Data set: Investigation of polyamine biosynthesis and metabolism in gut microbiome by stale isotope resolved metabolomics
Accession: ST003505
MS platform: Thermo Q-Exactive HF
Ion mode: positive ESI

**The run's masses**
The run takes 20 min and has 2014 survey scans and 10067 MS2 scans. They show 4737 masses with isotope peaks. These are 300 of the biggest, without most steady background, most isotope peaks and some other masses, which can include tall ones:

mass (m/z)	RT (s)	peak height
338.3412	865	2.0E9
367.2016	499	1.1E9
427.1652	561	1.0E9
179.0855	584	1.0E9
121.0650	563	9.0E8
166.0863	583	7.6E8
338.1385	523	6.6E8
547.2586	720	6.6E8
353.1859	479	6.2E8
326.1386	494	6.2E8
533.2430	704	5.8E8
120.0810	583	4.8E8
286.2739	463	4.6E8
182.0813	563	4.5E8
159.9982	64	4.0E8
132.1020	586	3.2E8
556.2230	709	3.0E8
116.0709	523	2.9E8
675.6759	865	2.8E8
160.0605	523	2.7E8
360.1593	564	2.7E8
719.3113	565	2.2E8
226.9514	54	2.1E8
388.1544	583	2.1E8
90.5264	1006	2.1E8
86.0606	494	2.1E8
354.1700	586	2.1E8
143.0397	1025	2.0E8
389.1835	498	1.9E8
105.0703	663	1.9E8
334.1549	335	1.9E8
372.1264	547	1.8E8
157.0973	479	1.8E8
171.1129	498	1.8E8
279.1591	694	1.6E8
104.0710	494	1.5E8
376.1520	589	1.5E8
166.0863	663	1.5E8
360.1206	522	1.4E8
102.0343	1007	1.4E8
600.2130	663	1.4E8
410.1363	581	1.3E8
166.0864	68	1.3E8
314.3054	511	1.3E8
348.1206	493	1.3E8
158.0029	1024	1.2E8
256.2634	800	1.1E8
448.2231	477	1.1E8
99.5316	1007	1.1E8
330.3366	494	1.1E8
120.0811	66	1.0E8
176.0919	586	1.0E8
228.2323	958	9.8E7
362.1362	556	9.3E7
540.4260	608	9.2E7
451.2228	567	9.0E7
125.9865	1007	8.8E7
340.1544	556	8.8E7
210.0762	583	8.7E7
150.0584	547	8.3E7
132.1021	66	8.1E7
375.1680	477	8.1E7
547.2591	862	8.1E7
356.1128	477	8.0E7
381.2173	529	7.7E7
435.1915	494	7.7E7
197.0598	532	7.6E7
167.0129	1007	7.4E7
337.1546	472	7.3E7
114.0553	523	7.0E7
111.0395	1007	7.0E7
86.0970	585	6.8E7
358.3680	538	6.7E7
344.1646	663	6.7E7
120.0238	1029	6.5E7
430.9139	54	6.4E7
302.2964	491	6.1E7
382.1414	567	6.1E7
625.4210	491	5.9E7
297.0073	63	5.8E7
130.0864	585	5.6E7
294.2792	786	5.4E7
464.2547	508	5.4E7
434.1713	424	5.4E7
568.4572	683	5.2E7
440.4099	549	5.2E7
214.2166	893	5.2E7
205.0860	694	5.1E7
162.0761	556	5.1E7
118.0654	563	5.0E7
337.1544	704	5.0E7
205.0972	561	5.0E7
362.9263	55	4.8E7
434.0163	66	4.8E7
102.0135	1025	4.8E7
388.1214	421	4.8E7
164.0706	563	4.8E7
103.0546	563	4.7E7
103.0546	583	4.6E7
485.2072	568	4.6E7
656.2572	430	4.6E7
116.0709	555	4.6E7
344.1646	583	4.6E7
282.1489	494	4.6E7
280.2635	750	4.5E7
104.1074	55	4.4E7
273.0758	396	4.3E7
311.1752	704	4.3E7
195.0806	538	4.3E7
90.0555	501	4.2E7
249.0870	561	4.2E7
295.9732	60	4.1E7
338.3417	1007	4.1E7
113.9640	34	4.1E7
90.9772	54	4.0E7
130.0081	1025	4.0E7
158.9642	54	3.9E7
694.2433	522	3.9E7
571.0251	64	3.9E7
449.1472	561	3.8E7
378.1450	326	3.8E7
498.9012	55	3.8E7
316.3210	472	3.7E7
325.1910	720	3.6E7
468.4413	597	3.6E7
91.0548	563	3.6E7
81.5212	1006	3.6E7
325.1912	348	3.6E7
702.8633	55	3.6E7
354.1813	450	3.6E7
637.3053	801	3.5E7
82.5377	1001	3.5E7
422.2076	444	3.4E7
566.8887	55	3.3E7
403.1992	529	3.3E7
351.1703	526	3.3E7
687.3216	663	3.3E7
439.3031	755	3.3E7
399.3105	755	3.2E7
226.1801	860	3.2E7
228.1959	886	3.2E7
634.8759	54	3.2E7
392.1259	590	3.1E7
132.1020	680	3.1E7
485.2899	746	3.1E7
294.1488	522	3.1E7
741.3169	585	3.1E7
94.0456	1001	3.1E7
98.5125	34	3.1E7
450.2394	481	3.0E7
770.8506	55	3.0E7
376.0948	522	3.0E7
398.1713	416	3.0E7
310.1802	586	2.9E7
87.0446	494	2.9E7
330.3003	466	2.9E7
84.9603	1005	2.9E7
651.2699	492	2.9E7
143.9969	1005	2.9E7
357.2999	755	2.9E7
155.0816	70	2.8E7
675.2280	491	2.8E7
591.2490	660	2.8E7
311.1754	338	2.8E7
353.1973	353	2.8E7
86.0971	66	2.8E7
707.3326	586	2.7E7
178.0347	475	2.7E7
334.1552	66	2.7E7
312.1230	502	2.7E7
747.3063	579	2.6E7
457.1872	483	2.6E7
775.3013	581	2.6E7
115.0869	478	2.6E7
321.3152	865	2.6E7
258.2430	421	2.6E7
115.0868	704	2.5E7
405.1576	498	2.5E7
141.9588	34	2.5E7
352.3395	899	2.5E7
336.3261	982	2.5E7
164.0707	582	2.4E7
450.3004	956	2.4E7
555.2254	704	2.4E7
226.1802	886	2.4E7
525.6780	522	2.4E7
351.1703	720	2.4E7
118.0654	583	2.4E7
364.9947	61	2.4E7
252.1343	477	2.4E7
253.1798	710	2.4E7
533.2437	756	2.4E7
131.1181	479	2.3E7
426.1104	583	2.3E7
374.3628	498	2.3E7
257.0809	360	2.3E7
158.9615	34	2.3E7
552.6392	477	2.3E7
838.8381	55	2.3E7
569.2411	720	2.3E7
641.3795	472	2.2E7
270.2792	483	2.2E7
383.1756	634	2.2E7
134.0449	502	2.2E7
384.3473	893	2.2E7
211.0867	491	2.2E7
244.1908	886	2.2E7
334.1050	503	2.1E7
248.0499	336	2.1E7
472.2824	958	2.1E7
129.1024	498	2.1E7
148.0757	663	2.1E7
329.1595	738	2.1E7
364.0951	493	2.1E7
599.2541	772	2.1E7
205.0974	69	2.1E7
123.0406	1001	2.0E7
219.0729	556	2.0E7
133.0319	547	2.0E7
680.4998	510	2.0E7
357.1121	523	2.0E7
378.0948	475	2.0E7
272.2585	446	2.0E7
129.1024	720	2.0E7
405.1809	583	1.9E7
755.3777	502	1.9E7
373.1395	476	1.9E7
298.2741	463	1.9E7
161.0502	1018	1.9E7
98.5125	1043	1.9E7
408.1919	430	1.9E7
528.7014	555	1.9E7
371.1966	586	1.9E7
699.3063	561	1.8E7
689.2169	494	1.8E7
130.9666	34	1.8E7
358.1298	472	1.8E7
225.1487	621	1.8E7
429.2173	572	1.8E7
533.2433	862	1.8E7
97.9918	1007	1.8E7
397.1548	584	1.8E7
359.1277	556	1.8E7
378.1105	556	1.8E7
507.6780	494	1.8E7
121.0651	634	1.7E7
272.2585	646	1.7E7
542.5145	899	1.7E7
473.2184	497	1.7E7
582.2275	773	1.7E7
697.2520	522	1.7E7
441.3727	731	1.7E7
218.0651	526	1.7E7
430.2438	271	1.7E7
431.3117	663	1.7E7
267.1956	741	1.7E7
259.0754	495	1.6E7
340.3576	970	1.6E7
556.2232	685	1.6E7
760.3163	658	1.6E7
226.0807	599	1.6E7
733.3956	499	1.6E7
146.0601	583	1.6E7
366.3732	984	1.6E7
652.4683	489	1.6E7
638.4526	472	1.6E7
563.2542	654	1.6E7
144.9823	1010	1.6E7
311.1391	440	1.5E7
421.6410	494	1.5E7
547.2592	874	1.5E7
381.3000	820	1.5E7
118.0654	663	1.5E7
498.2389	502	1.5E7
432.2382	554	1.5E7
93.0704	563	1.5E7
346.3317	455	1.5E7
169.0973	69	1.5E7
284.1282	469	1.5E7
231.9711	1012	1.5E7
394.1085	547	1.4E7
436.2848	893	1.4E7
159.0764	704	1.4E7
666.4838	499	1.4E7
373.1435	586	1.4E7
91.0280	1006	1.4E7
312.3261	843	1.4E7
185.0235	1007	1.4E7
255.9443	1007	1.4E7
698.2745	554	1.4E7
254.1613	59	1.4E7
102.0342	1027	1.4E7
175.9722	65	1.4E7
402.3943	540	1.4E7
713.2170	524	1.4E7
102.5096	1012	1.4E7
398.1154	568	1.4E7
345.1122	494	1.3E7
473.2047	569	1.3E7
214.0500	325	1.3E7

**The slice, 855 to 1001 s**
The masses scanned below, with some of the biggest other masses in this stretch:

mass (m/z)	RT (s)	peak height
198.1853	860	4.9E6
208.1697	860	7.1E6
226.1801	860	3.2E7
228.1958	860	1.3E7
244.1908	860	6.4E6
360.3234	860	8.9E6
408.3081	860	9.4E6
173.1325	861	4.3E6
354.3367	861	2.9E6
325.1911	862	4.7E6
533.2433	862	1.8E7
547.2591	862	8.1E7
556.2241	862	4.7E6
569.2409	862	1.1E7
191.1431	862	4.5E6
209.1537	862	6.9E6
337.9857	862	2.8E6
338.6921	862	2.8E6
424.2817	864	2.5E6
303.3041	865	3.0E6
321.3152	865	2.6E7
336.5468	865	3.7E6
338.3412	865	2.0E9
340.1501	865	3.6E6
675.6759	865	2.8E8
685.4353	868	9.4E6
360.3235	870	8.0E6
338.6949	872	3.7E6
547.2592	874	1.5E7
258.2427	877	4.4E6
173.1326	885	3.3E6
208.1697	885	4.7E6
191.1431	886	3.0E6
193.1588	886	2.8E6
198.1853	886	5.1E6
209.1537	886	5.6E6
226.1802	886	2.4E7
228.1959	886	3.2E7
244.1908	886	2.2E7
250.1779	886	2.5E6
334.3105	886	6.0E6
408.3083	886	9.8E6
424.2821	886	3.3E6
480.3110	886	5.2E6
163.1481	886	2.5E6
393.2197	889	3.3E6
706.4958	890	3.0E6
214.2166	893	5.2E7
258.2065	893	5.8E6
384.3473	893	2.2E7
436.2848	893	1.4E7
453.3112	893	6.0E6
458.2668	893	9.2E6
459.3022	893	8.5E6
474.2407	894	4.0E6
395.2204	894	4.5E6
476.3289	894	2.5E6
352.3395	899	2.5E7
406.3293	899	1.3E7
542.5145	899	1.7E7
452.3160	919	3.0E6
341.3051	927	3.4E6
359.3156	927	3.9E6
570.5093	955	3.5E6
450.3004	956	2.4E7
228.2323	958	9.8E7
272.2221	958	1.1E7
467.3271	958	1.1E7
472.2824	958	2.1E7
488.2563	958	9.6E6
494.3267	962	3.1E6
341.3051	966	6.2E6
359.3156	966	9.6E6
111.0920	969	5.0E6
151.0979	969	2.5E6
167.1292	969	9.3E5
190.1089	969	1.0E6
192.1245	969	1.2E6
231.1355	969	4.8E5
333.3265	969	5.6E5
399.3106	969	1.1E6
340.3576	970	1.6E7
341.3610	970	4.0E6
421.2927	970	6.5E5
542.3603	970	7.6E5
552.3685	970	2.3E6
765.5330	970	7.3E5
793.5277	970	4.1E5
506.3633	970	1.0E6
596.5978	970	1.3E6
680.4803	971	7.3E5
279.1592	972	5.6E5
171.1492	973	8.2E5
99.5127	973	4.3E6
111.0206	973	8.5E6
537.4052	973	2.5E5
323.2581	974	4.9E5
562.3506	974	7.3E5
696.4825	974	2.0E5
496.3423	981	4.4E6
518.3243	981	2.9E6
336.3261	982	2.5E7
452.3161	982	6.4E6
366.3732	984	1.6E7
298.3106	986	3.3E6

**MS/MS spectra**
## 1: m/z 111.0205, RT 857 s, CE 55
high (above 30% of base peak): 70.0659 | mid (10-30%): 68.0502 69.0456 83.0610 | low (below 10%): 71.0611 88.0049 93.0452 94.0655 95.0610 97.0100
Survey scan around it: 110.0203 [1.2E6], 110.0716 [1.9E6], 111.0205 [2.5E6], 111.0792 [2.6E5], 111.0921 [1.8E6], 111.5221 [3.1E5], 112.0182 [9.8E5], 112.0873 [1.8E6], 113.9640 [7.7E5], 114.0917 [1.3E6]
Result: No formula scored well. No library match.

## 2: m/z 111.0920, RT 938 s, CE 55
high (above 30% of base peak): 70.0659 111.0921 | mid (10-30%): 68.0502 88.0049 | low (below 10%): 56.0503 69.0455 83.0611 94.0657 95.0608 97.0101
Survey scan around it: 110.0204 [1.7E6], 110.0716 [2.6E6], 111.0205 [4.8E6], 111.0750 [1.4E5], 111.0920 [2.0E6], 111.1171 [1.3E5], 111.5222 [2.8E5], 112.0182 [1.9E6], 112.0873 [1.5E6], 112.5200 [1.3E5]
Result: Fragment formulas: 83.0611 C4H7N2+, 70.0659 C4H8N+, 69.0455 C3H5N2+, 68.0502 C4H6N+. Ion formula C6H11N2+; adduct and structure open. Confidence 1.00.

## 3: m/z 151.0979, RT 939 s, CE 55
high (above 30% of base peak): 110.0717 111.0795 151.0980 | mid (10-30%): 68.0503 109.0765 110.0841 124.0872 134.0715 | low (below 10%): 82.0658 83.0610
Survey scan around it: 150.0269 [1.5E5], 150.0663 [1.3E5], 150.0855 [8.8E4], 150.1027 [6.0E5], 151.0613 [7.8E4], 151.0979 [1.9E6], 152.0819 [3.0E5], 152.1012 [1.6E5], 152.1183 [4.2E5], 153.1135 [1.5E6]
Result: Ion formula C7H11N4+; adduct and structure open. Confidence 0.99.

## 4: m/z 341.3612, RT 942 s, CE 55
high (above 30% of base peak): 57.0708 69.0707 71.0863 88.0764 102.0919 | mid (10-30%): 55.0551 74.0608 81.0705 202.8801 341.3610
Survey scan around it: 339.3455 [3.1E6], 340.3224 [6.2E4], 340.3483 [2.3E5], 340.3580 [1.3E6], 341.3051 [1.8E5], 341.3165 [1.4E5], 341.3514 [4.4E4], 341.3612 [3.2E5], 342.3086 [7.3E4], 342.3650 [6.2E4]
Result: Likely formula C22H45NO ([M+H]+, ion C22H46NO+). What was isolated is the M+1 isotope of that ion. Confidence 0.81. The spectrum may be mixed.

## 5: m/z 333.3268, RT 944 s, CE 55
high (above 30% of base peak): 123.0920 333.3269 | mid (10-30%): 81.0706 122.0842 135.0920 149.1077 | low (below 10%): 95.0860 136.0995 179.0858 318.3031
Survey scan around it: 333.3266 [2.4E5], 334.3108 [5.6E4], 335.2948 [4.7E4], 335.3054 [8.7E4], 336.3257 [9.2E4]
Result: Fragment formulas: 149.1077 C9H13N2+, 135.0920 C8H11N2+, 123.0920 C7H11N2+, 81.0706 C6H9+. Ion formula C22H41N2+; adduct and structure open. Confidence 0.99.

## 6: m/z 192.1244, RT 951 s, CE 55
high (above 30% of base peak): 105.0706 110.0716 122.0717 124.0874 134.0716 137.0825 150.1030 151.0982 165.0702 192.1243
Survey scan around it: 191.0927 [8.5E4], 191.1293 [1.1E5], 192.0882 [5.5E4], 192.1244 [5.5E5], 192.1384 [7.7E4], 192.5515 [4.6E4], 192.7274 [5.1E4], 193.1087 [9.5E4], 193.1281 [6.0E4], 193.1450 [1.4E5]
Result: Fragment formulas: 151.0982 C7H11N4+, 150.1030 C8H12N3+, 134.0716 C7H8N3+, 110.0716 C5H8N3+. Ion formula C9H14N5+; adduct and structure open. Confidence 0.99.

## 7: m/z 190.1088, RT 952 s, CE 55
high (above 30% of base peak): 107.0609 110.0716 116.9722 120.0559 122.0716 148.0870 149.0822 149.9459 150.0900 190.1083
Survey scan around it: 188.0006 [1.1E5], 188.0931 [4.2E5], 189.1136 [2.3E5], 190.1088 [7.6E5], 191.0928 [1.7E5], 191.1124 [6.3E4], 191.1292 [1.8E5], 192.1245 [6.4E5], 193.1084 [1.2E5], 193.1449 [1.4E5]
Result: Fragment formulas: 149.0822 C7H9N4+, 148.0870 C8H10N3+, 122.0716 C6H8N3+, 110.0716 C5H8N3+. Ion formula C9H12N5+; adduct and structure open. Confidence 0.97.

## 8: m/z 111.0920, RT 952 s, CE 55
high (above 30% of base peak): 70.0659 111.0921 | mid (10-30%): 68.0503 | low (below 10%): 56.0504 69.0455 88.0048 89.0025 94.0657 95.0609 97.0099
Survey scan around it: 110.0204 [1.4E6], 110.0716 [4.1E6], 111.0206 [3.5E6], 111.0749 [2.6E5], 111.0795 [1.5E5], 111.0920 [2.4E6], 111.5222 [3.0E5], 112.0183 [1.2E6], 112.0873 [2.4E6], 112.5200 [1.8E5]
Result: Assigned product ions: 70.0659 C4H8N+, 69.0455 C3H5N2+, 68.0503 C4H6N+. Ion formula C6H11N2+; adduct and structure open. Confidence 1.00.

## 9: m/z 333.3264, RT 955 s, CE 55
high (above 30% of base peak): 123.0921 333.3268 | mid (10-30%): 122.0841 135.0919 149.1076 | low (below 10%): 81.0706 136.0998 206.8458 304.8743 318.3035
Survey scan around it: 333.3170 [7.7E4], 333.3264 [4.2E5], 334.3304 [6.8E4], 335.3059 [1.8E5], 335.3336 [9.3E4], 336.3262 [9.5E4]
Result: Fragments: 149.1076 C9H13N2+, 135.0919 C8H11N2+, 123.0921 C7H11N2+. Ion formula C22H41N2+; adduct and structure open. Confidence 0.99.

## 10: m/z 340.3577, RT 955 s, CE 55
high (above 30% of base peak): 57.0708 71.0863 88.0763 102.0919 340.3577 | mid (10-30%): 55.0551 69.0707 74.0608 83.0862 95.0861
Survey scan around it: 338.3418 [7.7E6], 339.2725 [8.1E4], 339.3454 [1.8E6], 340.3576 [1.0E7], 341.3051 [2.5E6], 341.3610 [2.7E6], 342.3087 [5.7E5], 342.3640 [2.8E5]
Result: Peaks explained: 102.0919 C5H12NO+, 88.0763 C4H10NO+, 57.0708 C4H9+. Tentatively Docosanamide, CCCCCCCCCCCCCCCCCCCCCC(N)=O or a related isomer (C22H45NO, [M+H]+). Confidence 0.62. Likely class: Fatty Acyls.

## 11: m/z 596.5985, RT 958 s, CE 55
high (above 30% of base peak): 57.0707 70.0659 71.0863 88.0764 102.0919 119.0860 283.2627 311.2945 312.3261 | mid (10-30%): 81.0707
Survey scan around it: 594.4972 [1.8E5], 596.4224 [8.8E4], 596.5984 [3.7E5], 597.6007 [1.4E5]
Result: Fragment formulas: 71.0863 C5H11+, 57.0707 C4H9+. Ion formula C38H78NO3+; adduct and structure open. Confidence 0.99.

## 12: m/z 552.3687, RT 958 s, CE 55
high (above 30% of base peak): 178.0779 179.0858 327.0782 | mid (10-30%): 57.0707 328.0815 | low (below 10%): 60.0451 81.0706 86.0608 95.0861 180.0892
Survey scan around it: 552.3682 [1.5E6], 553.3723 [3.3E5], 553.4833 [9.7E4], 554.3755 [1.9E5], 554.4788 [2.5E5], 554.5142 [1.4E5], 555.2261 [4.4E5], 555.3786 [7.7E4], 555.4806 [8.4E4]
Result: Low-mass fragments fit 95.0861 C7H11+, 86.0608 C4H8NO+, 81.0706 C6H9+, 60.0451 C2H6NO+, 57.0707 C4H9+. No formula scored well. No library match.

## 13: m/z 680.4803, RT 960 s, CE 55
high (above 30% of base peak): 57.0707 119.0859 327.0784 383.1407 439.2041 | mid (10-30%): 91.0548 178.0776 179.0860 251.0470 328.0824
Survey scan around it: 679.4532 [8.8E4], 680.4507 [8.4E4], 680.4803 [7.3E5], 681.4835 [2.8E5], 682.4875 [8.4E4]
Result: Assigned ions: 439.2041 C26H32O4P+, 179.0860 C14H11+, 119.0859 C9H11+, 91.0548 C7H7+, 57.0707 C4H9+. Likely formula C42H63O4P ([M+NH4]+, ion C42H67NO4P+). Confidence 0.79. Likely class: Organic phosphoric acids and derivatives.
Structure candidates for C42H63O4P [M+NH4]+, most likely first: Tris(2,4-di-tert-butylphenyl)phosphate, CC(C)(C)c1ccc(OP(=O)(Oc2ccc(C(C)(C)C)cc2C(C)(C)C)Oc2ccc(C(C)(C)C)cc2C(C)(C)C)c(C(C)(C)C)c1 0.24; tris[2-(2,4,4-trimethylpentan-2-yl)phenyl] phosphate, CC(C)(C)CC(C)(C)c1ccccc1OP(=O)(Oc1ccccc1C(C)(C)CC(C)(C)C)Oc1ccccc1C(C)(C)CC(C)(C)C 0.04; tris[4-(2,4,4-trimethylpentan-2-yl)phenyl] phosphate, CC(C)(C)CC(C)(C)c1ccc(OP(=O)(Oc2ccc(C(C)(C)CC(C)(C)C)cc2)Oc2ccc(C(C)(C)CC(C)(C)C)cc2)cc1 0.03; other 0.69

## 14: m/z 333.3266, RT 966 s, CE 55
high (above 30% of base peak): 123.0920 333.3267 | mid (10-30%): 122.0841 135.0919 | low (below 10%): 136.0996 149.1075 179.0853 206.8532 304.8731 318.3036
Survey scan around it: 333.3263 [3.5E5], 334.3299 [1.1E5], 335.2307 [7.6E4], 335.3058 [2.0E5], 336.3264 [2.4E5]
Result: Assigned product ions: 135.0919 C8H11N2+, 123.0920 C7H11N2+. Ion formula C22H41N2+; adduct and structure open. Confidence 0.99.

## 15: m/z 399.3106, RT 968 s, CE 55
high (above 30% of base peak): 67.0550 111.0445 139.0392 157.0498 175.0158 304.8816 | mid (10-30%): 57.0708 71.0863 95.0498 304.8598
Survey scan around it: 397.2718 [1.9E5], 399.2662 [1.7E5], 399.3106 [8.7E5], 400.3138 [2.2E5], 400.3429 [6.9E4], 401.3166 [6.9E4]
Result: Fragment formulas: 157.0498 C7H9O4+, 139.0392 C7H7O3+, 111.0445 C6H7O2+, 71.0863 C5H11+, 67.0550 C5H7+, 57.0708 C4H9+. Likely formula C23H42O5 ([M+H]+, ion C23H43O5+). Confidence 0.87. Likely class: Fatty Acyls.

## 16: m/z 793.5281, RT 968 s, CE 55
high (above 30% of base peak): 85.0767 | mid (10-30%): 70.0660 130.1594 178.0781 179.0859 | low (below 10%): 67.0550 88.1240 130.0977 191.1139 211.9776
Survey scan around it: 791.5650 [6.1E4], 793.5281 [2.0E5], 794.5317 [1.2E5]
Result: Low-mass fragments fit 130.1594 C8H20N+, 130.0977 C5H12N3O+, 85.0767 C4H9N2+, 70.0660 C4H8N+, 67.0550 C5H7+. No formula scored well. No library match.

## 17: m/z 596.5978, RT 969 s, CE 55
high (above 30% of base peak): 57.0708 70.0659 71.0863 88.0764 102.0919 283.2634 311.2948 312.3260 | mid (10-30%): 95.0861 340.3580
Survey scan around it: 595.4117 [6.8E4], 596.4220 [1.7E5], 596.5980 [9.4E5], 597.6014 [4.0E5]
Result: Fragments: 340.3580 C22H46NO+, 95.0861 C7H11+, 71.0863 C5H11+, 57.0708 C4H9+. Ion formula C38H78NO3+; adduct and structure open. Confidence 0.99.

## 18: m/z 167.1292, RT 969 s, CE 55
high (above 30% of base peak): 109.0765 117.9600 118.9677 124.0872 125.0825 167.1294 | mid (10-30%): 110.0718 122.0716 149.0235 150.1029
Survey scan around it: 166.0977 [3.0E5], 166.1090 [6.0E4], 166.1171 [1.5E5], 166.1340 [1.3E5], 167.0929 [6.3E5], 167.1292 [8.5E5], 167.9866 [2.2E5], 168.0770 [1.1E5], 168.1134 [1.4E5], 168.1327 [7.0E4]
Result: Mass differences fit NH3 to 150.1029, C3H6 to 125.0825, C2H7N to 122.0716. Peaks explained: 125.0825 C5H9N4+, 124.0872 C6H10N3+. Tentative composition C8H15N4+. Confidence 0.81.

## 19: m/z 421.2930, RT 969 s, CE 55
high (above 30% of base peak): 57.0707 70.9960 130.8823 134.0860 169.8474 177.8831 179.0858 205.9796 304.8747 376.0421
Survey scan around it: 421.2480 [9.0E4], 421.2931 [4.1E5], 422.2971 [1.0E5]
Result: Comes out with scan 15, and together they fit one molecule, C23H42O5, as [M+H]+ there and [M+Na]+ here. The ion is then C23H42NaO5+.

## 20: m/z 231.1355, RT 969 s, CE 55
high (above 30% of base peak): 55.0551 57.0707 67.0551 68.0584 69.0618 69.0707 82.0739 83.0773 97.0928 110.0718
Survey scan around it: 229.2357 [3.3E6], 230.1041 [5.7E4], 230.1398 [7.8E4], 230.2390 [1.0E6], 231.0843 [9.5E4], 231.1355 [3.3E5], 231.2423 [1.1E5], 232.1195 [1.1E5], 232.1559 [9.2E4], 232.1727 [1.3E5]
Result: Tentative composition C11H15N6+. This ion alone may not settle the call.

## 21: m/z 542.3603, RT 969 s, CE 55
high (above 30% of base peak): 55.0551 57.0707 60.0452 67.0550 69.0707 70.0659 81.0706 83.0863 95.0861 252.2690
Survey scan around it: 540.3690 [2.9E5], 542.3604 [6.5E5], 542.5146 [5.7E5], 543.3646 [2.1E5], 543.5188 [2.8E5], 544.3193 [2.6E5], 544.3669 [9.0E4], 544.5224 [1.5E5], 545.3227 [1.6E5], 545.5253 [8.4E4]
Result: Low-mass fragments fit 95.0861 C7H11+, 81.0706 C6H9+, 69.0707 C5H9+, 67.0550 C5H7+, 60.0452 C2H6NO+. No formula scored well. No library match.

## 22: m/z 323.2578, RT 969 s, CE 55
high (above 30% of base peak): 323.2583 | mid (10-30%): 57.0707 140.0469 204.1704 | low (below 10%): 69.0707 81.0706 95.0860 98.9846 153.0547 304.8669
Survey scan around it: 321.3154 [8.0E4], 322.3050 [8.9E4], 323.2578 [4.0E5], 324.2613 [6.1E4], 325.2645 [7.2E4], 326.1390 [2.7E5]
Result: Assigned ions: 153.0547 C8H9O3+, 95.0860 C7H11+, 81.0706 C6H9+, 69.0707 C5H9+, 57.0707 C4H9+. Tentative composition C20H35O3+. Confidence 0.59.

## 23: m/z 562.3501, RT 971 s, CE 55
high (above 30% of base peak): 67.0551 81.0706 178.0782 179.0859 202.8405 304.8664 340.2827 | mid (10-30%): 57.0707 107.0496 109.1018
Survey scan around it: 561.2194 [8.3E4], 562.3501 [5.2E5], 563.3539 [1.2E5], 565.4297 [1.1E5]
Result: Low-mass fragments fit 109.1018 C8H13+, 107.0496 C7H7O+, 81.0706 C6H9+, 67.0551 C5H7+, 57.0707 C4H9+. No formula scored well. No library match.

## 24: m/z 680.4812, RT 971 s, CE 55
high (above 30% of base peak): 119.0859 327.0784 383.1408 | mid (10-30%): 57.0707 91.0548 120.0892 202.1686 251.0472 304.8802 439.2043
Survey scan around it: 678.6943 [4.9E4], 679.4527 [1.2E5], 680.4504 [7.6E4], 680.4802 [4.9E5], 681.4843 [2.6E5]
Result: Fragments: 439.2043 C26H32O4P+, 119.0859 C9H11+, 91.0548 C7H7+, 57.0707 C4H9+. Likely formula C42H63O4P ([M+NH4]+, ion C42H67NO4P+). Confidence 0.78. Likely class: Organic phosphoric acids and derivatives.
Structure candidates for C42H63O4P [M+NH4]+, most likely first: Tris(2,4-di-tert-butylphenyl)phosphate, CC(C)(C)c1ccc(OP(=O)(Oc2ccc(C(C)(C)C)cc2C(C)(C)C)Oc2ccc(C(C)(C)C)cc2C(C)(C)C)c(C(C)(C)C)c1 0.24; tris[2-(2,4,4-trimethylpentan-2-yl)phenyl] phosphate, CC(C)(C)CC(C)(C)c1ccccc1OP(=O)(Oc1ccccc1C(C)(C)CC(C)(C)C)Oc1ccccc1C(C)(C)CC(C)(C)C 0.04; tris[4-(2,4,4-trimethylpentan-2-yl)phenyl] phosphate, CC(C)(C)CC(C)(C)c1ccc(OP(=O)(Oc2ccc(C(C)(C)CC(C)(C)C)cc2)Oc2ccc(C(C)(C)CC(C)(C)C)cc2)cc1 0.03; other 0.69

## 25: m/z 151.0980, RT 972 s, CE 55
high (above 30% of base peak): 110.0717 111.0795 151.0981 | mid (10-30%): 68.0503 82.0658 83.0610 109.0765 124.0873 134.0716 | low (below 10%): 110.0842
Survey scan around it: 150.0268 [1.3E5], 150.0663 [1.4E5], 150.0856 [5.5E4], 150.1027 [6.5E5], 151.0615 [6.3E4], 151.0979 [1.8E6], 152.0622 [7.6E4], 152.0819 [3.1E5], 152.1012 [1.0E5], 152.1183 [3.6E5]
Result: Assigned ions: 124.0873 C6H10N3+, 110.0717 C5H8N3+, 109.0765 C6H9N2+, 68.0503 C4H6N+. Ion formula C7H11N4+; adduct and structure open. Confidence 0.99.

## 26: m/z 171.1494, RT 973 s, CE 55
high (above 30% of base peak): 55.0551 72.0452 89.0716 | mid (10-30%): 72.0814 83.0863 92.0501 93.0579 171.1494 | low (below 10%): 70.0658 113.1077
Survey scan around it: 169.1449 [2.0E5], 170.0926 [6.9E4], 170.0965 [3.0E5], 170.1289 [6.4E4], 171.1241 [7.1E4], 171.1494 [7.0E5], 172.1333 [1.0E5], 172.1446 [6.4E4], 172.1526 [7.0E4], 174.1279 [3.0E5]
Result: Peaks explained: 89.0716 C3H9N2O+, 83.0863 C6H11+, 72.0452 C3H6NO+, 55.0551 C4H7+. Likely formula C9H18N2O ([M+H]+, ion C9H19N2O+). Confidence 0.86.
Structure candidates for C9H18N2O [M+H]+, most likely first: 3-Cyclohexyl-1,1-dimethylurea, CN(C)C(=O)NC1CCCCC1 0.17; other 0.83

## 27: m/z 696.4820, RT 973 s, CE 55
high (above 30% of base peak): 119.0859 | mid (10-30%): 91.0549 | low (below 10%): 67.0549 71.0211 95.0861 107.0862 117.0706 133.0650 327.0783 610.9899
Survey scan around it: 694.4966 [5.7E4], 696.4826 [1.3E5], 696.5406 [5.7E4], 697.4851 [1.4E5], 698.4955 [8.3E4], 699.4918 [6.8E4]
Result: Low-mass fragments fit 133.0650 C9H9O+, 119.0859 C9H11+, 117.0706 C9H9+, 107.0862 C8H11+, 91.0549 C7H7+. No formula scored well. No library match.

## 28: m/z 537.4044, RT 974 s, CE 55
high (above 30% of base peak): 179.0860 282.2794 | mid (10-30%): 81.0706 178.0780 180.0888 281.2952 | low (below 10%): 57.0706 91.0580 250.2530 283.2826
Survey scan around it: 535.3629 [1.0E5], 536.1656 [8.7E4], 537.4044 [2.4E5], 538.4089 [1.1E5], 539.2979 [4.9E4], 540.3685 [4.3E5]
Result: Low-mass fragments fit 81.0706 C6H9+, 57.0706 C4H9+. No formula scored well. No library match.

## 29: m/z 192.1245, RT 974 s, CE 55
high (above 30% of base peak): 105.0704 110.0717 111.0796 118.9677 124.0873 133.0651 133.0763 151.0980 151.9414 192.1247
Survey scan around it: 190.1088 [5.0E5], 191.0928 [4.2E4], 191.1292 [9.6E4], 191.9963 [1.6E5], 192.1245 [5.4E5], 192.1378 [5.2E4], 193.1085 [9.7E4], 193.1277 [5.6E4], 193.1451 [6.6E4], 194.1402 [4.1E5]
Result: Assigned product ions: 151.0980 C7H11N4+, 133.0763 C8H9N2+, 124.0873 C6H10N3+, 110.0717 C5H8N3+. Ion formula C9H14N5+; adduct and structure open. Confidence 0.99.

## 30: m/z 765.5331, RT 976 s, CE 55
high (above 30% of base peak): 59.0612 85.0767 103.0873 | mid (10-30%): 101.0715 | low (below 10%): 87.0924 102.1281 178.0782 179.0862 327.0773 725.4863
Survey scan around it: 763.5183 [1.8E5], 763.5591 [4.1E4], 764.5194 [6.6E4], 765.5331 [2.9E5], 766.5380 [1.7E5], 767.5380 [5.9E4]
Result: Low-mass fragments fit 103.0873 C4H11N2O+, 102.1281 C6H16N+, 101.0715 C4H9N2O+, 87.0924 C4H11N2+, 85.0767 C4H9N2+. No formula scored well. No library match.

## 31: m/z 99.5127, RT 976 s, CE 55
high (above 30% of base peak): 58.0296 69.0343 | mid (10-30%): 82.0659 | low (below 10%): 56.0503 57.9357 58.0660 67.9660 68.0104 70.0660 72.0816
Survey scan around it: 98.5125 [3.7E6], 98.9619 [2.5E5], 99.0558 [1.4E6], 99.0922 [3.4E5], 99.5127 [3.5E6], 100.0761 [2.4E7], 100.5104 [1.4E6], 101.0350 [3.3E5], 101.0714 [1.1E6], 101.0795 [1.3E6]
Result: No formula scored well. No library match. The spectrum may be mixed.

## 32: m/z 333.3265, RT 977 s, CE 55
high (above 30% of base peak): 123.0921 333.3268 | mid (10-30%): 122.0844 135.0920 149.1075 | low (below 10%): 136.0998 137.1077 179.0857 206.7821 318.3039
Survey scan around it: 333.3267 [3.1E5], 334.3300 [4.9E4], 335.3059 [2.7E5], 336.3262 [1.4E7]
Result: Assigned product ions: 149.1075 C9H13N2+, 137.1077 C8H13N2+, 135.0920 C8H11N2+, 123.0921 C7H11N2+. Ion formula C22H41N2+; adduct and structure open. Confidence 0.99.

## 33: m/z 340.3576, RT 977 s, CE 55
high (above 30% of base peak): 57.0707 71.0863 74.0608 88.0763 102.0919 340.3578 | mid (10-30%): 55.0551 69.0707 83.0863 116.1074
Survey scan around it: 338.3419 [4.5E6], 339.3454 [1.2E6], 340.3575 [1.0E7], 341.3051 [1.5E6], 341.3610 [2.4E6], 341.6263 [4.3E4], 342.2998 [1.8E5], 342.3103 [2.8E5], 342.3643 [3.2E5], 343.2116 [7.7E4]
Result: Fragment formulas: 102.0919 C5H12NO+, 88.0763 C4H10NO+, 71.0863 C5H11+, 57.0707 C4H9+. Tentatively Docosanamide, CCCCCCCCCCCCCCCCCCCCCC(N)=O or a related isomer (C22H45NO, [M+H]+). Confidence 0.63. Likely class: Fatty Acyls.

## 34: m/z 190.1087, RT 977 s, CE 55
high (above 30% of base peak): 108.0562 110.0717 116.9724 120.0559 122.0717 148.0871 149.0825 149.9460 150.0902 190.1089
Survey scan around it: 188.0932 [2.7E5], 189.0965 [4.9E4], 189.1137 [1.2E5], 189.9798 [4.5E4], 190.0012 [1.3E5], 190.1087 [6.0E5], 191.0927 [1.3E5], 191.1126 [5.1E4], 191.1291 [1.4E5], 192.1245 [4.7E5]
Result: Ion formula C9H12N5+; adduct and structure open. A better scan would help confirm this. Confidence 0.96.

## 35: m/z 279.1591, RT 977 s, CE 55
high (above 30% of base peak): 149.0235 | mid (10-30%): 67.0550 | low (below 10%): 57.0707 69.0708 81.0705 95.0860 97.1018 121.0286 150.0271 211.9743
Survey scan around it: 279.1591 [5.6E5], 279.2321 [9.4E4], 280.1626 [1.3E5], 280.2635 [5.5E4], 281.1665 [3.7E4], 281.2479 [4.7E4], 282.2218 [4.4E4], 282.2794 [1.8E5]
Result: Fragments: 149.0235 C8H5O3+, 81.0705 C6H9+, 67.0550 C5H7+. Likely formula C16H22O4 ([M+H]+, ion C16H23O4+). Confidence 0.98. Likely class: Benzene and substituted derivatives.

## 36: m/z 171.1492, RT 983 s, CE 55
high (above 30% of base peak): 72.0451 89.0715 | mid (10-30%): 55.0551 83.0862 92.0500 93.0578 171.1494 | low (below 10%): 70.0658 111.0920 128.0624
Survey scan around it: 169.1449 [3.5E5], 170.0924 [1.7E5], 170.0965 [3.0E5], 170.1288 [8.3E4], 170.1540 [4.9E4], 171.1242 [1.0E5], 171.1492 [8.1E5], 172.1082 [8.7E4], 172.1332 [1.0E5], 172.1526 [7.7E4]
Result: Assigned product ions: 89.0715 C3H9N2O+, 72.0451 C3H6NO+. Likely formula C9H18N2O ([M+H]+, ion C9H19N2O+). Confidence 0.87.
Structure candidates for C9H18N2O [M+H]+, most likely first: 3-Cyclohexyl-1,1-dimethylurea, CN(C)C(=O)NC1CCCCC1 0.13; other 0.87

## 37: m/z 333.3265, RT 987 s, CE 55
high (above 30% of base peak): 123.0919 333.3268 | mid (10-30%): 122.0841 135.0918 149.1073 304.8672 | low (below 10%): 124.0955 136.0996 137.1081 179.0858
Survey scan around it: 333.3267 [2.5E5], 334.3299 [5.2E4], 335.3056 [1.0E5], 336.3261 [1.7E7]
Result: Fragment formulas: 149.1073 C9H13N2+, 135.0918 C8H11N2+, 123.0919 C7H11N2+. Ion formula C22H41N2+; adduct and structure open. Confidence 0.99.

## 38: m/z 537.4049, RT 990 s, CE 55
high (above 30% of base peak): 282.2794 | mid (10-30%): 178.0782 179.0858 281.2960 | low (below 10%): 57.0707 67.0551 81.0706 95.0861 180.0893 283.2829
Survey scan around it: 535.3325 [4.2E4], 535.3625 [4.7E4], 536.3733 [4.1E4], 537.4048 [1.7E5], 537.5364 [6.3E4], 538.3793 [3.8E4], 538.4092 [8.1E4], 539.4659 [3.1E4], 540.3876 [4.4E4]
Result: Low-mass fragments fit 95.0861 C7H11+, 81.0706 C6H9+. No formula scored well. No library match.

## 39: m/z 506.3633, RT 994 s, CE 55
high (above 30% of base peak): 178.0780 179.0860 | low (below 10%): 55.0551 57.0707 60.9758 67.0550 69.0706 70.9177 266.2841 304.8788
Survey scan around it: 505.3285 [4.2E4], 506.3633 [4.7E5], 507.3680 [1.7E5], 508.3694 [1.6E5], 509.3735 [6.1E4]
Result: Assigned product ions: 179.0860 C14H11+, 67.0550 C5H7+, 57.0707 C4H9+. Tentative composition C33H48NO3+. Confidence 0.72.

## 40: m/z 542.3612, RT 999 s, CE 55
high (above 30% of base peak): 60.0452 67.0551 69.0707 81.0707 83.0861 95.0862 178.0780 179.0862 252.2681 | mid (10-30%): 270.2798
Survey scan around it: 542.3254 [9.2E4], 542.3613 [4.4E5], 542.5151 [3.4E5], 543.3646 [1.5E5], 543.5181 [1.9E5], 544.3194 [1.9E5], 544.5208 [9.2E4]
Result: Low-mass fragments fit 95.0862 C7H11+, 81.0707 C6H9+, 69.0707 C5H9+, 67.0551 C5H7+, 60.0452 C2H6NO+. No formula scored well. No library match.

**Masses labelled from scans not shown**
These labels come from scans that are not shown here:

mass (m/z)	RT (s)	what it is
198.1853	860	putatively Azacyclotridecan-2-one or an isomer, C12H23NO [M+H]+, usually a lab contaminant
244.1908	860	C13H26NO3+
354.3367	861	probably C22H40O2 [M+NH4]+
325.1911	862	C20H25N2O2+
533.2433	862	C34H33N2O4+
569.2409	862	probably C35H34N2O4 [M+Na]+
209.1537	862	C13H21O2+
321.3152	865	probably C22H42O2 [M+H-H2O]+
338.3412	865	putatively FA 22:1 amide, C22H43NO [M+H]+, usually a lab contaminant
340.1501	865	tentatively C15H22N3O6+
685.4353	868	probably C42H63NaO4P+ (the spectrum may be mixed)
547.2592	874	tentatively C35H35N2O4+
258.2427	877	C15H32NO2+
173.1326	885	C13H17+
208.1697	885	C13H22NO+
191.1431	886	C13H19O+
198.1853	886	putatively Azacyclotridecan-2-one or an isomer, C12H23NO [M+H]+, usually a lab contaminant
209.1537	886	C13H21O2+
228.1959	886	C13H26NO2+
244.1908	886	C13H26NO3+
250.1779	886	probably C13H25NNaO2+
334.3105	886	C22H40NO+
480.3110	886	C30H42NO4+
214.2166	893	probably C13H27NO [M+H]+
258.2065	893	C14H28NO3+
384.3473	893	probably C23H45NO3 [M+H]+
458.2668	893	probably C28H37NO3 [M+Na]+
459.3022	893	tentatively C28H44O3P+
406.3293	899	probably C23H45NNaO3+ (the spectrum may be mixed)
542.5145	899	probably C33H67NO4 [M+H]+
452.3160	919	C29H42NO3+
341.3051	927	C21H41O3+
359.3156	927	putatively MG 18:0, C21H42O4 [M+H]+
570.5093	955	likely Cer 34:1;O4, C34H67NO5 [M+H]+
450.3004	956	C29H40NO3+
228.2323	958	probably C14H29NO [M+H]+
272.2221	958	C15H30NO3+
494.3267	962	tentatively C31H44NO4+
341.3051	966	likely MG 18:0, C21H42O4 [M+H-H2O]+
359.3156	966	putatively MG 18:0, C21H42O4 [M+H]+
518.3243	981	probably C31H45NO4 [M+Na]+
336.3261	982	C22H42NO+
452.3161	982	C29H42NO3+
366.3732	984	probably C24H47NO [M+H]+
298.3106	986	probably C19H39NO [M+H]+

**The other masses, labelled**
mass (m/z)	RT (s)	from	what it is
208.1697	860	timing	probably [M+H-2H2O]+ of the molecule that gives 244.1908 (C13H25NO3)
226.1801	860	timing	probably [M+NH4]+ of the molecule that gives 209.1537 (C13H20O2)
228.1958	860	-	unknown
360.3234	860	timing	probably [M+Na]+ of the molecule that gives 338.3412 (putatively FA 22:1 amide), usually a lab contaminant
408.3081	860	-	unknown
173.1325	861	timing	probably [M+H-2H2O]+ of the molecule that gives 209.1537 (C13H20O2)
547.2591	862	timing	probably [M+H]+ of the molecule that gives 569.2409 (C35H34N2O4)
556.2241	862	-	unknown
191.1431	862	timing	probably [M+H-H2O]+ of the molecule that gives 209.1537 (C13H20O2)
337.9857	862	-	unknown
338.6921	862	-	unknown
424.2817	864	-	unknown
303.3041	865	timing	probably [M+H-2H2O]+ of the molecule that gives 321.3152 (C22H42O2)
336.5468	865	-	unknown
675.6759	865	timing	probably [2M+H]+ of the molecule that gives 338.3412 (putatively FA 22:1 amide), usually a lab contaminant
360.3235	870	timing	probably [M+Na]+ of the molecule that gives 338.3412 (putatively FA 22:1 amide), usually a lab contaminant
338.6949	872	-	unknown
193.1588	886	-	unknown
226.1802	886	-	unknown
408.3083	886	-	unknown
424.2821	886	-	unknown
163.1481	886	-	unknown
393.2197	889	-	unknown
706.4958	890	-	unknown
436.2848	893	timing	probably [M+H]+ of the molecule that gives 458.2668 (C28H37NO3)
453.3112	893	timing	probably [M+NH4]+ of the molecule that gives 458.2668 (C28H37NO3)
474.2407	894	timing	probably [M+K]+ of the molecule that gives 458.2668 (C28H37NO3)
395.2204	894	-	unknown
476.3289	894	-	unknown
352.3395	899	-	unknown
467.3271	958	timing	probably [M+NH4]+ of the molecule that gives 450.3004 (C29H39NO3)
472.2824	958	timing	probably [M+Na]+ of the molecule that gives 450.3004 (C29H39NO3)
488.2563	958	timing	probably [M+K]+ of the molecule that gives 450.3004 (C29H39NO3)
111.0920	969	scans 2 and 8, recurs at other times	C6H11N2+ (perhaps background, or a peak's tail)
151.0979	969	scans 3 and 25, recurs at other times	C7H11N4+ (perhaps background, or a peak's tail)
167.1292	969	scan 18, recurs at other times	tentatively C8H15N4+ (perhaps background, or a peak's tail)
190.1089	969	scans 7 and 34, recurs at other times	C9H12N5+ (perhaps background, or a peak's tail)
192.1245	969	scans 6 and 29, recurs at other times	C9H14N5+ (perhaps background, or a peak's tail)
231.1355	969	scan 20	tentatively C11H15N6+
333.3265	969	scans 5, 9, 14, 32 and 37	C22H41N2+
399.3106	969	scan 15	probably C23H42O5 [M+H]+
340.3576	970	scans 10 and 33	tentatively Docosanamide or an isomer, C22H45NO [M+H]+, usually a lab contaminant
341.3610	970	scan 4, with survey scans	probably an isotope peak of 340.3576
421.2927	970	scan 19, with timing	probably [M+Na]+ of the molecule that gives 399.3106 (C23H42O5)
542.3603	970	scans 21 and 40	unknown
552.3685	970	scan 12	unknown
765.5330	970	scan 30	unknown
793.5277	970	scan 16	unknown
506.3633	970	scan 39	tentatively C33H48NO3+
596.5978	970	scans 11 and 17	C38H78NO3+
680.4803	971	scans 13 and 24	probably C42H63O4P [M+NH4]+
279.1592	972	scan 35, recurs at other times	probably C16H22O4 [M+H]+ (perhaps background, or a peak's tail)
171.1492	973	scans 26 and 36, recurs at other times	probably C9H18N2O [M+H]+ (perhaps background, or a peak's tail)
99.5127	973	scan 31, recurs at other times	unknown (perhaps background, or a peak's tail)
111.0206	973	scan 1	unknown
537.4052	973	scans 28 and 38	unknown
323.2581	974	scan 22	tentatively C20H35O3+
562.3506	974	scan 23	unknown
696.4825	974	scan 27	unknown
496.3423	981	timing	probably [M+H]+ of the molecule that gives 518.3243 (C31H45NO4)

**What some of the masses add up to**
- At 860 s, 2 masses probably come from one molecule, C13H25NO3: 244.1908 [M+H]+ and 208.1697 [M+H-2H2O]+.
- At 862 s, 2 masses probably come from one molecule, C35H34N2O4: 569.2409 [M+Na]+ and 547.2591 [M+H]+.
- At 862 s, 4 masses probably come from one molecule, C13H20O2: 209.1537 [M+H]+, 226.1801 [M+NH4]+, 191.1431 [M+H-H2O]+ and 173.1325 [M+H-2H2O]+.
- At 865 s, 4 masses probably come from one molecule, putatively FA 22:1 amide (C22H43NO), usually a lab contaminant: 338.3412 [M+H]+, 360.3234 [M+Na]+, 360.3235 [M+Na]+ and 675.6759 [2M+H]+.
- At 865 s, 2 masses probably come from one molecule, C22H42O2: 321.3152 [M+H-H2O]+ and 303.3041 [M+H-2H2O]+.
- At 893 s, 4 masses probably come from one molecule, C28H37NO3: 458.2668 [M+Na]+, 436.2848 [M+H]+, 453.3112 [M+NH4]+ and 474.2407 [M+K]+.
- At 956 s, 4 masses probably come from one molecule, C29H39NO3: 450.3004 [M+H]+, 472.2824 [M+Na]+, 467.3271 [M+NH4]+ and 488.2563 [M+K]+.
- At 969 s, 2 masses probably come from one molecule, C23H42O5: 399.3106 [M+H]+ and 421.2927 [M+Na]+.
- At 981 s, 2 masses probably come from one molecule, C31H45NO4: 518.3243 [M+Na]+ and 496.3423 [M+H]+.